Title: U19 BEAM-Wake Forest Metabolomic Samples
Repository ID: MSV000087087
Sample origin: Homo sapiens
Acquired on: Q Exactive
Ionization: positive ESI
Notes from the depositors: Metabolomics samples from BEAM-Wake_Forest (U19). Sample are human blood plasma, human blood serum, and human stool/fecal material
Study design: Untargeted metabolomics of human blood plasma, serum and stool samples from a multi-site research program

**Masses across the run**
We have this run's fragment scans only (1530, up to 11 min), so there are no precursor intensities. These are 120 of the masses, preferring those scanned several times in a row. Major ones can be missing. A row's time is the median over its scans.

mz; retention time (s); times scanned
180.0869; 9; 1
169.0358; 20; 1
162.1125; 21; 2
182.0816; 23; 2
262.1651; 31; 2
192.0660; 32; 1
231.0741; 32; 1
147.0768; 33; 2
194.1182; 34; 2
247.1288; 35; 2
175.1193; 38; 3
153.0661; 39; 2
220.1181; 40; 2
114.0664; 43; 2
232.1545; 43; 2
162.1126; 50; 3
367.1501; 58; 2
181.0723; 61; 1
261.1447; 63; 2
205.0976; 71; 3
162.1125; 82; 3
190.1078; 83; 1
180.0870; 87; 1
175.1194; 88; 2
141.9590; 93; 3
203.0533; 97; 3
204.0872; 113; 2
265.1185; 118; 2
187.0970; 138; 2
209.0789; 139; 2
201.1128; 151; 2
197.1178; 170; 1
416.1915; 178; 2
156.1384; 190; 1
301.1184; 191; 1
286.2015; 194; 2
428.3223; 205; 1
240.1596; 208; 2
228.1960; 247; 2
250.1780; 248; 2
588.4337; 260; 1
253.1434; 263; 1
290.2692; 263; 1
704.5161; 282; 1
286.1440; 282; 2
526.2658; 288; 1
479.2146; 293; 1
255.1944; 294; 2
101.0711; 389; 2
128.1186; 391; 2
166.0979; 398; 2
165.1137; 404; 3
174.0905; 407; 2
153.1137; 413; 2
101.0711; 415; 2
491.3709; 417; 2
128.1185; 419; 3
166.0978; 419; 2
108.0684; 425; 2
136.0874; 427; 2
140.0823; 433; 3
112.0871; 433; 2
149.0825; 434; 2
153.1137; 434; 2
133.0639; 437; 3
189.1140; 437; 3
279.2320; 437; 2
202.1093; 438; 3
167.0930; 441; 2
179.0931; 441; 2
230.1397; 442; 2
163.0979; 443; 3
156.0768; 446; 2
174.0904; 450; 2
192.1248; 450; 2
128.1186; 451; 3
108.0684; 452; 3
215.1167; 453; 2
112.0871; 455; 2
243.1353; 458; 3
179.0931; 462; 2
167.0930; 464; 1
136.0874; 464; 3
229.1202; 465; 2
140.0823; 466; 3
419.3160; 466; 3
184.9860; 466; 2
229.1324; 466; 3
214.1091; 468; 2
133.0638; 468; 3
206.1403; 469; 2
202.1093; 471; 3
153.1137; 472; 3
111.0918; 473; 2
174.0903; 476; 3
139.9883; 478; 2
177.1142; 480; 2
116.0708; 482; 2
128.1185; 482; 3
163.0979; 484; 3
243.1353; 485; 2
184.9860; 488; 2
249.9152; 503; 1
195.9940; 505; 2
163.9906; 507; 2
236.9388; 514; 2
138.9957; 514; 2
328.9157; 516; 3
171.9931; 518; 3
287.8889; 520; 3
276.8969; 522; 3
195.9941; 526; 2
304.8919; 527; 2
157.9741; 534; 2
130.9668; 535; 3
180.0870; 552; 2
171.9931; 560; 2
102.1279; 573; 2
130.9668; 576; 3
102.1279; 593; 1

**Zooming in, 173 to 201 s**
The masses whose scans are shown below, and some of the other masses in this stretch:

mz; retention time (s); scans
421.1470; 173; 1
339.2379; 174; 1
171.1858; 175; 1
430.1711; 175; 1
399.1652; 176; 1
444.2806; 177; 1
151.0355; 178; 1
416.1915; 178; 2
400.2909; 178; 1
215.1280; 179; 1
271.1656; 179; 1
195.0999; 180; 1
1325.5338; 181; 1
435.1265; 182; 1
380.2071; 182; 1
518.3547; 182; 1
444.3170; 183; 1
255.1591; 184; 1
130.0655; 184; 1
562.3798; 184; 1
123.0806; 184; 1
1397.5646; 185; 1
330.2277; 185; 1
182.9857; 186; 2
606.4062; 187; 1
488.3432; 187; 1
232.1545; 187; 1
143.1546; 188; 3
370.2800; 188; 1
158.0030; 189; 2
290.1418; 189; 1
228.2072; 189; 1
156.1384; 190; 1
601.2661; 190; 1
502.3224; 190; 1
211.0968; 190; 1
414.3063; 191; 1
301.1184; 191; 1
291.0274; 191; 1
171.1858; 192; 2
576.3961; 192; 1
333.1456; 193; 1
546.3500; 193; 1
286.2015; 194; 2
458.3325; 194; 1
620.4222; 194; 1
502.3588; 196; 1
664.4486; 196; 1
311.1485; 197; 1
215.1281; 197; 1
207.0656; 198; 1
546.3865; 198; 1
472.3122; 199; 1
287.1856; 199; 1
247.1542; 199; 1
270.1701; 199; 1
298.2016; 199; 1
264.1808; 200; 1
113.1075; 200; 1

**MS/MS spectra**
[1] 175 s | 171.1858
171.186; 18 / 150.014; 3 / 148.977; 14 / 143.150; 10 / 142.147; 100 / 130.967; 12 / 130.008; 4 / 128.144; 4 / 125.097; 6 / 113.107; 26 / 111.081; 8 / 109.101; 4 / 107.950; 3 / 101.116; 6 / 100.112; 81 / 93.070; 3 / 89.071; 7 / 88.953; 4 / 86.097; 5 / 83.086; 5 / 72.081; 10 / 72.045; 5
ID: Ion C10H23N2+, likely [M+H]+ of C10H22N2; structure open.
Assigned peaks: 171.186 = C10H23N2+ precursor | 128.144 = C8H18N+ (loss of C2H5N) | 113.107 = C6H13N2+ (loss of C4H10) | 100.112 = C6H14N+ (loss of C4H9N) | 86.097 = C5H12N+ (loss of C5H11N) | 83.086 = C6H11+ (loss of C4H12N2) | 72.081 = C4H10N+ (loss of C6H13N)
Structure candidates for C10H22N2 [M+H]+, most likely first: N,N,N',N'-tetraethylethene-1,2-diamine, CCN(C=CN(CC)CC)CC, p=0.17 | something else, p=0.83

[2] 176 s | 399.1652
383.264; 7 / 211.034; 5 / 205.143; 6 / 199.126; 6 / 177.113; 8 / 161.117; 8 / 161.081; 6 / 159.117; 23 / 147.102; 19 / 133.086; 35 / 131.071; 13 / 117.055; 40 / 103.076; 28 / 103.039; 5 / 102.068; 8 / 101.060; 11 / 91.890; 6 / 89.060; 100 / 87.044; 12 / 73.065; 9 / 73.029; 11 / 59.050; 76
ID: Tentative composition C19H27O9+.
Assigned peaks: 205.143 = C10H21O4+ (loss of C9H6O5) | 177.113 = C8H17O4+ | 161.117 = C8H17O3+ | 161.081 = C7H13O4+ | 159.117 = C12H15+ | 147.102 = C7H15O3+ | 133.086 = C6H13O3+ | 131.071 = C6H11O3+ | 117.055 = C5H9O3+ | 103.076 = C5H11O2+ | 103.039 = C4H7O3+ | 101.060 = C5H9O2+ | 89.060 = C4H9O2+ | 87.044 = C4H7O2+ | 73.065 = C4H9O+ | 73.029 = C3H5O2+ | 59.050 = C3H7O+

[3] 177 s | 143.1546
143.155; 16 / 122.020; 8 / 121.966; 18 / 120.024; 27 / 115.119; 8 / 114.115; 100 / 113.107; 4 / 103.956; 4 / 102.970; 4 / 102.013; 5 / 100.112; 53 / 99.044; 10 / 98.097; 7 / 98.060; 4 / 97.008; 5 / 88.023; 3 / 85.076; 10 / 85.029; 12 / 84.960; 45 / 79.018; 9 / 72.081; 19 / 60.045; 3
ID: Ion C8H19N2+, likely [M+H]+ of C8H18N2; structure open.
Assigned peaks: 143.155 = C8H19N2+ precursor | 113.107 = C6H13N2+ (loss of C2H6) | 100.112 = C6H14N+ (loss of C2H5N) | 98.097 = C6H12N+ (loss of C2H7N) | 85.076 = C4H9N2+ (loss of C4H10) | 72.081 = C4H10N+ (loss of C4H9N)

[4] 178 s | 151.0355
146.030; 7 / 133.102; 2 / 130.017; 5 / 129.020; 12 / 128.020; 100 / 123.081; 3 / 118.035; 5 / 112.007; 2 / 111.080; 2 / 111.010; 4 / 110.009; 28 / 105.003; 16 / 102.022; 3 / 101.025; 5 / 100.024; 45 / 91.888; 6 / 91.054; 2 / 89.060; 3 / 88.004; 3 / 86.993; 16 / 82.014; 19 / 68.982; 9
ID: Reads as magnesium adduct ion (MgC5H7N2O2+).

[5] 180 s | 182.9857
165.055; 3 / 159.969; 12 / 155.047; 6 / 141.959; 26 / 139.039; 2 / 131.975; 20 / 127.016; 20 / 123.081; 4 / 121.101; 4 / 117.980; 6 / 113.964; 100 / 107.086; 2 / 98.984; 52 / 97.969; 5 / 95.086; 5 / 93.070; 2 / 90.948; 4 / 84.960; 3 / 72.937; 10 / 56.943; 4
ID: Likely inorganic or metal-containing ion.

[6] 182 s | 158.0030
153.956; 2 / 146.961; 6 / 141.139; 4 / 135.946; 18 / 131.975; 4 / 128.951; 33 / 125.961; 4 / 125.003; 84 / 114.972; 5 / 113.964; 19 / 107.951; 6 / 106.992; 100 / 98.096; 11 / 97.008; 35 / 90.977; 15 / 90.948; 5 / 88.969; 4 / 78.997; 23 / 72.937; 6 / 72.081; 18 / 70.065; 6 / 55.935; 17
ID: No confident match or formula.

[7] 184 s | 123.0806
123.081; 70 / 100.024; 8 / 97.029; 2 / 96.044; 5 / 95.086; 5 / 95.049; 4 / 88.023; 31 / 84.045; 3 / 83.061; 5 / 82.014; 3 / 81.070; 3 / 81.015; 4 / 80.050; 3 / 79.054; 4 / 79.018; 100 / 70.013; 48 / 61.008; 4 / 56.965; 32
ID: Ion C8H11O+, likely [M+H]+ of C8H10O; structure open.

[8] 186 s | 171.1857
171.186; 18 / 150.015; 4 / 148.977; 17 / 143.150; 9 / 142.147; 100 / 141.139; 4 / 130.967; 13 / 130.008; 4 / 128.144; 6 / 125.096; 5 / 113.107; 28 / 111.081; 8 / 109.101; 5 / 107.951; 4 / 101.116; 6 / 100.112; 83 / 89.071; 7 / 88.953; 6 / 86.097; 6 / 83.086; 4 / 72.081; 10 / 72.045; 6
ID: Ion C10H23N2+, likely [M+H]+ of C10H22N2; structure open.
Assigned peaks: 171.186 = C10H23N2+ precursor | 141.139 = C8H17N2+ (loss of C2H6) | 128.144 = C8H18N+ (loss of C2H5N) | 113.107 = C6H13N2+ (loss of C4H10) | 100.112 = C6H14N+ (loss of C4H9N) | 86.097 = C5H12N+ (loss of C5H11N) | 72.081 = C4H10N+ (loss of C6H13N)
Structure candidates for C10H22N2 [M+H]+, most likely first: N,N,N',N'-tetraethylethene-1,2-diamine, CCN(C=CN(CC)CC)CC, p=0.17 | something else, p=0.83

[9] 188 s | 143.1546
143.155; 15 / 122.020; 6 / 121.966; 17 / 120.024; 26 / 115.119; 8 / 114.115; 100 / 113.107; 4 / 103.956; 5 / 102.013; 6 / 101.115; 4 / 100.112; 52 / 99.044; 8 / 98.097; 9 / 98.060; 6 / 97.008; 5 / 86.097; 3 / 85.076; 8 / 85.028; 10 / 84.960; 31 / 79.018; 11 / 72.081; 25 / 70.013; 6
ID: Ion C8H19N2+, likely [M+H]+ of C8H18N2; structure open.
Assigned peaks: 143.155 = C8H19N2+ precursor | 100.112 = C6H14N+ (loss of C2H5N) | 98.097 = C6H12N+ (loss of C2H7N) | 85.076 = C4H9N2+ (loss of C4H10) | 72.081 = C4H10N+ (loss of C4H9N)

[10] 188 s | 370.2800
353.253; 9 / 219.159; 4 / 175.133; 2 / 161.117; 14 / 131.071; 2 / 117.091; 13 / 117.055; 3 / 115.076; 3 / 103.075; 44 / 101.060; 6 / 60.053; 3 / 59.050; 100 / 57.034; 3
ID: Ion C17H40NO7+, likely [M+NH4]+ of C17H36O7; structure open.
Assigned peaks: 353.253 = C17H37O7+ (loss of NH3) | 161.117 = C8H17O3+ | 117.091 = C6H13O2+ | 103.075 = C5H11O2+ | 101.060 = C5H9O2+ | 59.050 = C3H7O+
Structure candidates for C17H36O7 [M+NH4]+, most likely first: CC(O)COC(C)COC(C)COC(C)COC(C)COCCO (in silico), p=0.10 | CC(CO)OCC(C)OCC(C)OCC(C)OCC(C)OCCO (in silico), p=0.03 | something else, p=0.87

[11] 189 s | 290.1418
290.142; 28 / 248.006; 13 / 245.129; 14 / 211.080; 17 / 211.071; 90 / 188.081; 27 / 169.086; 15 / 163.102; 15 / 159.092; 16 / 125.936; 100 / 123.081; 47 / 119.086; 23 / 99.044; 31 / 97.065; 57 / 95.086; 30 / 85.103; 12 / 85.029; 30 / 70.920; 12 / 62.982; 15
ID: The ion is C13H24NO4S+. A better scan would help confirm this.

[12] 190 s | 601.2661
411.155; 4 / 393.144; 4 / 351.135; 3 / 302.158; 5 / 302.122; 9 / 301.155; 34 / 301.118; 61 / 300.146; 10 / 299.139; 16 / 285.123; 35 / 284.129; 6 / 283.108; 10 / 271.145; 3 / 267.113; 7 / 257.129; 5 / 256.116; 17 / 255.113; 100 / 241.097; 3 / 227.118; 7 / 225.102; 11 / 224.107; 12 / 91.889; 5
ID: Ion C33H37N4O7+, likely [M+H]+ of C33H36N4O7; structure open.
Assigned peaks: 411.155 = C22H23N2O6+ (loss of C11H14N2O) | 301.155 = C17H21N2O3+ | 301.118 = C16H17N2O4+ | 299.139 = C17H19N2O3+ | 285.123 = C16H17N2O3+ | 284.129 = C17H18NO3+ | 283.108 = C16H15N2O3+ | 267.113 = C16H15N2O2+ | 257.129 = C15H17N2O2+ | 255.113 = C15H15N2O2+ | 227.118 = C14H15N2O+ | 225.102 = C14H13N2O+ | 224.107 = C15H14NO+

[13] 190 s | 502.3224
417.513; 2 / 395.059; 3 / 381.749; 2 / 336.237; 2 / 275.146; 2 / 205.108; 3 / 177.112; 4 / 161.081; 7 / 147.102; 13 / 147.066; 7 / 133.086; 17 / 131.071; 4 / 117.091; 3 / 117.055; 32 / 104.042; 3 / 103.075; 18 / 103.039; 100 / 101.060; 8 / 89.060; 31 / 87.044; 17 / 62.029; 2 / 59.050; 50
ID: Ion C22H48NO11+, likely [M+NH4]+ of C22H44O11; structure open.
Assigned peaks: 161.081 = C7H13O4+ | 147.102 = C7H15O3+ | 147.066 = C6H11O4+ | 133.086 = C6H13O3+ | 131.071 = C6H11O3+ | 117.055 = C5H9O3+ | 103.075 = C5H11O2+ | 103.039 = C4H7O3+ | 101.060 = C5H9O2+ | 89.060 = C4H9O2+ | 87.044 = C4H7O2+ | 59.050 = C3H7O+
Structure candidates for C22H44O11 [M+NH4]+, most likely first: CC(C)(C)OC(=O)COCCOCCOCCOCCOCCOCCOCCOCCO, p=0.34 | COCCOCCOCCOCCOCCOCCOCCOCCOCC(=O)OC(C)C (in silico), p=0.06 | something else, p=0.60

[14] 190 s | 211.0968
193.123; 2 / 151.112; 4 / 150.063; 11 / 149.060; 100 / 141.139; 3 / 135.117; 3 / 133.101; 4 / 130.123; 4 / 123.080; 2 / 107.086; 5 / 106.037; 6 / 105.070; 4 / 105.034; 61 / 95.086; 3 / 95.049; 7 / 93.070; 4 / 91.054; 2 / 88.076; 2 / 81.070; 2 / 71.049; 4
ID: Ion C11H15O4+, likely [M+H]+ of C11H14O4; structure open.
Assigned peaks: 149.060 = C9H9O2+ (loss of C2H6O2) | 133.101 = C10H13+ (loss of CH2O4) | 107.086 = C8H11+ (loss of C3H4O4) | 105.034 = C7H5O+ (loss of C4H10O3) | 95.049 = C6H7O+ (loss of C5H8O3)
Structure candidates for C11H14O4 [M+H]+, most likely first: 2-(2-Hydroxyethoxy)ethyl benzoate, O=C(OCCOCCO)c1ccccc1, p=0.58 | something else, p=0.42

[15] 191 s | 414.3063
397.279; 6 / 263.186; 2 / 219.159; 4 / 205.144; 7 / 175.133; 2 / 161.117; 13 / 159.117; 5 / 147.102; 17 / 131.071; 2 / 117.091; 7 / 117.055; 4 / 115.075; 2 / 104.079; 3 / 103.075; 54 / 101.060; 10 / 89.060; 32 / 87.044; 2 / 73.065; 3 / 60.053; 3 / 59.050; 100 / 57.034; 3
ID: Ion C19H44NO8+, likely [M+NH4]+ of C19H40O8; structure open.
Assigned peaks: 397.279 = C19H41O8+ (loss of NH3) | 219.159 = C11H23O4+ | 205.144 = C10H21O4+ | 161.117 = C8H17O3+ | 159.117 = C12H15+ | 147.102 = C7H15O3+ | 117.091 = C6H13O2+ | 117.055 = C5H9O3+ | 103.075 = C5H11O2+ | 101.060 = C5H9O2+ | 89.060 = C4H9O2+ | 59.050 = C3H7O+
Structure candidates for C19H40O8 [M+NH4]+, most likely first: CC(CO)OCC(C)OCC(C)OCC(C)OCC(C)OCCOCCO (in silico), p=0.08 | CC(O)COC(C)COC(C)COC(C)COC(C)COCCOCCO (in silico), p=0.03 | something else, p=0.89

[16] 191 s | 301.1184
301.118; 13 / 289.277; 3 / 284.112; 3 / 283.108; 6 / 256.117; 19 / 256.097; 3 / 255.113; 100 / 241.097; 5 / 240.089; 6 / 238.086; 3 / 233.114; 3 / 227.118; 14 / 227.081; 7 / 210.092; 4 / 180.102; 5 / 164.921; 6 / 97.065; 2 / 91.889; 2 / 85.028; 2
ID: The ion is C16H17N2O4+.
Assigned peaks: 301.118 = C16H17N2O4+ precursor | 283.108 = C16H15N2O3+ (loss of H2O) | 255.113 = C15H15N2O2+ (loss of CH2O2) | 241.097 = C14H13N2O2+ (loss of C2H4O2) | 227.118 = C14H15N2O+ (loss of C2H2O3) | 227.081 = C13H11N2O2+ (loss of C3H6O2) | 180.102 = C10H14NO2+ (loss of C6H3NO2)

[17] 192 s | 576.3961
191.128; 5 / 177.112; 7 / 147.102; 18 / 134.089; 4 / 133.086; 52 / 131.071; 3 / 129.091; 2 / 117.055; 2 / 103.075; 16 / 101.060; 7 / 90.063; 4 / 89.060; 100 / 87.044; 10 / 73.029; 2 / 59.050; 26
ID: Ion C26H58NO12+, likely [M+NH4]+ of C26H54O12; structure open.
Assigned peaks: 191.128 = C9H19O4+ | 177.112 = C8H17O4+ | 147.102 = C7H15O3+ | 133.086 = C6H13O3+ | 103.075 = C5H11O2+ | 101.060 = C5H9O2+ | 89.060 = C4H9O2+ | 87.044 = C4H7O2+ | 59.050 = C3H7O+
Structure candidates for C26H54O12 [M+NH4]+, most likely first: COCCOCCOCCOCCOCCOCCOCCOCCOCCOCCOCCOC(C)C, p=0.21 | CCCOCCOCCOCCOCCOCCOCCOCCOCCOCCOCCOCCOC, p=0.09 | CCCOCCOCCOCCOCC(COCCOCCOCCOC)OCCOCCOCCOC, p=0.04 | something else, p=0.66

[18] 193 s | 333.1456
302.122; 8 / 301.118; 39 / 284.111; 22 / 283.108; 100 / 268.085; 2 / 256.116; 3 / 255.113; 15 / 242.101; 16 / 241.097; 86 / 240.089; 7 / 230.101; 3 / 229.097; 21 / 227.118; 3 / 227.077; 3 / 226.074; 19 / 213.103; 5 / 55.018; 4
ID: Ion C17H21N2O5+, likely [M+H]+ of C17H20N2O5; structure open.
Assigned peaks: 301.118 = C16H17N2O4+ (loss of CH4O) | 283.108 = C16H15N2O3+ | 255.113 = C15H15N2O2+ (loss of C2H6O3) | 241.097 = C14H13N2O2+ (loss of C3H8O3) | 229.097 = C13H13N2O2+ (loss of C4H8O3) | 226.074 = C13H10N2O2+• | 213.103 = C13H13N2O+ (loss of C4H8O4) | 55.018 = C3H3O+

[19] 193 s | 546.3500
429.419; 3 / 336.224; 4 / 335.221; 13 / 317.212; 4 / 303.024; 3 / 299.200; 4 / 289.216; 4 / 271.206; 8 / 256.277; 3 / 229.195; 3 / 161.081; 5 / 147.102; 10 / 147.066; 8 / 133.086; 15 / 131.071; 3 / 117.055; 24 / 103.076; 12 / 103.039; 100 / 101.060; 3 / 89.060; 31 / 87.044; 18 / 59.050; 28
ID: Ion C24H52NO12+, likely [M+NH4]+ of C24H48O12; structure open.
Assigned peaks: 289.216 = C19H29O2+ | 271.206 = C19H27O+ | 161.081 = C7H13O4+ | 147.102 = C7H15O3+ | 147.066 = C6H11O4+ | 133.086 = C6H13O3+ | 117.055 = C5H9O3+ | 103.076 = C5H11O2+ | 103.039 = C4H7O3+ | 89.060 = C4H9O2+ | 87.044 = C4H7O2+ | 59.050 = C3H7O+
Structure candidates for C24H48O12 [M+NH4]+, most likely first: CC(C)(C)OC(=O)COCCOCCOCCOCCOCCOCCOCCOCCOCCO, p=0.16 | COCCOCCOCCOCCOCCOCCOCCOCCOCCOCC(=O)OC(C)C (in silico), p=0.05 | something else, p=0.79

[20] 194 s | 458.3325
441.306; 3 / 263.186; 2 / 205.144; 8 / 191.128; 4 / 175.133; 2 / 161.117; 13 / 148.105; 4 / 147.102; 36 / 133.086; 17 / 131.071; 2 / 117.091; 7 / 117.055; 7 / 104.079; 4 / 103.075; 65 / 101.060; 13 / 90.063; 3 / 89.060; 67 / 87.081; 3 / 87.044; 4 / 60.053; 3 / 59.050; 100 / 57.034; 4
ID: Ion C21H48NO9+, likely [M+NH4]+ of C21H44O9; structure open.
Assigned peaks: 205.144 = C10H21O4+ | 191.128 = C9H19O4+ | 161.117 = C8H17O3+ | 147.102 = C7H15O3+ | 133.086 = C6H13O3+ | 117.091 = C6H13O2+ | 117.055 = C5H9O3+ | 103.075 = C5H11O2+ | 101.060 = C5H9O2+ | 89.060 = C4H9O2+ | 87.044 = C4H7O2+ | 59.050 = C3H7O+ | 57.034 = C3H5O+
Structure candidates for C21H44O9 [M+NH4]+, most likely first: CCCCOCCOCCOCCOCCOCCOCCOCCOCCOC, p=0.17 | something else, p=0.83

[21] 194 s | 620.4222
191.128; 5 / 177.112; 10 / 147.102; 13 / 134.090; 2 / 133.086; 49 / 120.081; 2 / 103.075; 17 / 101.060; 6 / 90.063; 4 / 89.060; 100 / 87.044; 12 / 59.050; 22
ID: Ion C28H62NO13+, likely [M+NH4]+ of C28H58O13; structure open.
Assigned peaks: 191.128 = C9H19O4+ | 177.112 = C8H17O4+ | 147.102 = C7H15O3+ | 133.086 = C6H13O3+ | 103.075 = C5H11O2+ | 101.060 = C5H9O2+ | 89.060 = C4H9O2+ | 87.044 = C4H7O2+ | 59.050 = C3H7O+

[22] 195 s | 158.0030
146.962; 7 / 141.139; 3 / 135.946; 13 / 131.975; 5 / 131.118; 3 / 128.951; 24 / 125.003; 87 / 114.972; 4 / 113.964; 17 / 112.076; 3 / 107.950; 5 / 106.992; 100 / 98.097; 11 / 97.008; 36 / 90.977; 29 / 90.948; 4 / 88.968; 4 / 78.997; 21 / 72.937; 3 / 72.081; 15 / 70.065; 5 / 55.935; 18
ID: Likely inorganic or metal-containing ion. A better scan would help confirm this.

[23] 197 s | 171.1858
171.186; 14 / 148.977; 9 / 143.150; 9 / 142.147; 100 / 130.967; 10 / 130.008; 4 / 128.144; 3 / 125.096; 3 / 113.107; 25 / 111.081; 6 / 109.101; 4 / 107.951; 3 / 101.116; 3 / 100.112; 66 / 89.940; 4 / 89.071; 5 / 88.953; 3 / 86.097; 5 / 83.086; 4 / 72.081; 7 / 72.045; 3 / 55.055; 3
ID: Ion C10H23N2+, likely [M+H]+ of C10H22N2; structure open.
Assigned peaks: 171.186 = C10H23N2+ precursor | 113.107 = C6H13N2+ (loss of C4H10) | 100.112 = C6H14N+ (loss of C4H9N) | 86.097 = C5H12N+ (loss of C5H11N) | 72.081 = C4H10N+ (loss of C6H13N)
Structure candidates for C10H22N2 [M+H]+, most likely first: N,N,N',N'-tetraethylethene-1,2-diamine, CCN(C=CN(CC)CC)CC, p=0.17 | something else, p=0.83

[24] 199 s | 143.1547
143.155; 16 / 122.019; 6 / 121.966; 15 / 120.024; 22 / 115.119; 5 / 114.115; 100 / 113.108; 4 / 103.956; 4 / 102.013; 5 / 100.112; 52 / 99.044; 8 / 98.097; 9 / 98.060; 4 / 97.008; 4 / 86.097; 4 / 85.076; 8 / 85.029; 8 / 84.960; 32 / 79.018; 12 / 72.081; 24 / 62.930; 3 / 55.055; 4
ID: Ion C8H19N2+, likely [M+H]+ of C8H18N2; structure open.
Assigned peaks: 143.155 = C8H19N2+ precursor | 100.112 = C6H14N+ (loss of C2H5N) | 98.097 = C6H12N+ (loss of C2H7N) | 86.097 = C5H12N+ (loss of C3H7N) | 85.076 = C4H9N2+ (loss of C4H10) | 72.081 = C4H10N+ (loss of C4H9N)

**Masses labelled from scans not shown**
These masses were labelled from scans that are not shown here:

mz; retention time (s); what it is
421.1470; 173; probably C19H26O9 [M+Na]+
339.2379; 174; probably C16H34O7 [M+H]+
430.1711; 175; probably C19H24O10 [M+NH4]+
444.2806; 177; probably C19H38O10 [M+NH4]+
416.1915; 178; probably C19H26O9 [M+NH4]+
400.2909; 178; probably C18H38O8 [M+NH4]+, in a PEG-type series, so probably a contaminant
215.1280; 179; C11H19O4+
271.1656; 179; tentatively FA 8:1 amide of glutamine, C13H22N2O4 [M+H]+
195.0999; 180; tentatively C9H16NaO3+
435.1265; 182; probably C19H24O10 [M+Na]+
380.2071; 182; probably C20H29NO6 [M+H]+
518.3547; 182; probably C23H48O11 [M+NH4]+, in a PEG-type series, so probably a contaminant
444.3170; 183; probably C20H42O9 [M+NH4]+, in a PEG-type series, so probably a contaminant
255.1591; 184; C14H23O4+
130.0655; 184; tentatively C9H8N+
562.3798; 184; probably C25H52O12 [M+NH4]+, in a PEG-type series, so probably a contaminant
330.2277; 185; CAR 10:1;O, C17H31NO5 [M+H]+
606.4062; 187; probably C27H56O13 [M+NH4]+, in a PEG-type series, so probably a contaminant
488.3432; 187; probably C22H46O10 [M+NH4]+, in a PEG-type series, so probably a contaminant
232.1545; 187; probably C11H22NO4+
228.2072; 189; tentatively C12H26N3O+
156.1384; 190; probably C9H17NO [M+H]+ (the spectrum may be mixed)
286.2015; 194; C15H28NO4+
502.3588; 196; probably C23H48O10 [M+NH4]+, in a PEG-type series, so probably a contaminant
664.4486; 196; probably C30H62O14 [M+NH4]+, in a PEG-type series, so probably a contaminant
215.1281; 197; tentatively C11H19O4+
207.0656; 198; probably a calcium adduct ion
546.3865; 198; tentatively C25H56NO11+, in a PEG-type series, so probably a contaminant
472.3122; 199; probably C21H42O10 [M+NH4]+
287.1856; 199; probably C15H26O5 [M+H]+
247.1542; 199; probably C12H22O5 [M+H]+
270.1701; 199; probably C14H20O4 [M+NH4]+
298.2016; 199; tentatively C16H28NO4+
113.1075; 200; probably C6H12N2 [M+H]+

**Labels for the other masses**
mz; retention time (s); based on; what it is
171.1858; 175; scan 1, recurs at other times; probably C10H22N2 [M+H]+ (perhaps background, or a peak's tail)
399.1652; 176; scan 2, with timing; probably [M+H]+ of the molecule that gives 421.1470 (C19H26O9)
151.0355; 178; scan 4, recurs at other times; probably a magnesium adduct ion (perhaps background, or a peak's tail)
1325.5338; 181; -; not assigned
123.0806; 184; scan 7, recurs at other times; probably C8H10O [M+H]+ (perhaps background, or a peak's tail)
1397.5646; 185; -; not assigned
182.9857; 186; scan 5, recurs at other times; probably an inorganic or metal-containing ion (perhaps background, or a peak's tail)
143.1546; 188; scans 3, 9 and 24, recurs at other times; probably C8H18N2 [M+H]+ (perhaps background, or a peak's tail)
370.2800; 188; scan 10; probably C17H36O7 [M+NH4]+, in a PEG-type series, so probably a contaminant
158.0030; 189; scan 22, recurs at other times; probably an inorganic or metal-containing ion (perhaps background, or a peak's tail)
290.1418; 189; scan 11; probably C13H24NO4S+
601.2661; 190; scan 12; probably C33H36N4O7 [M+H]+
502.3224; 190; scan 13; probably C22H44O11 [M+NH4]+
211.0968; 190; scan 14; probably C11H14O4 [M+H]+
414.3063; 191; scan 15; probably C19H40O8 [M+NH4]+, in a PEG-type series, so probably a contaminant
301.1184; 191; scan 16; C16H17N2O4+
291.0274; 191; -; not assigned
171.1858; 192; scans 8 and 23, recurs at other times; probably C10H22N2 [M+H]+ (perhaps background, or a peak's tail)
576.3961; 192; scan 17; probably C26H54O12 [M+NH4]+, in a PEG-type series, so probably a contaminant
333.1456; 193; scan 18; probably C17H20N2O5 [M+H]+
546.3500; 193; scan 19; probably C24H48O12 [M+NH4]+
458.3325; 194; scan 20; probably C21H44O9 [M+NH4]+, in a PEG-type series, so probably a contaminant
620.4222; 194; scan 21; probably C28H58O13 [M+NH4]+, in a PEG-type series, so probably a contaminant
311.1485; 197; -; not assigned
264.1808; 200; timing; probably [M+NH4]+ of the molecule that gives 247.1542 (C12H22O5)

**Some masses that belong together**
- At 173 s, 2 masses probably come from one molecule, C19H26O9: 421.1470 [M+Na]+ and 399.1652 [M+H]+.
- At 199 s, 2 masses probably come from one molecule, C12H22O5: 247.1542 [M+H]+ and 264.1808 [M+NH4]+.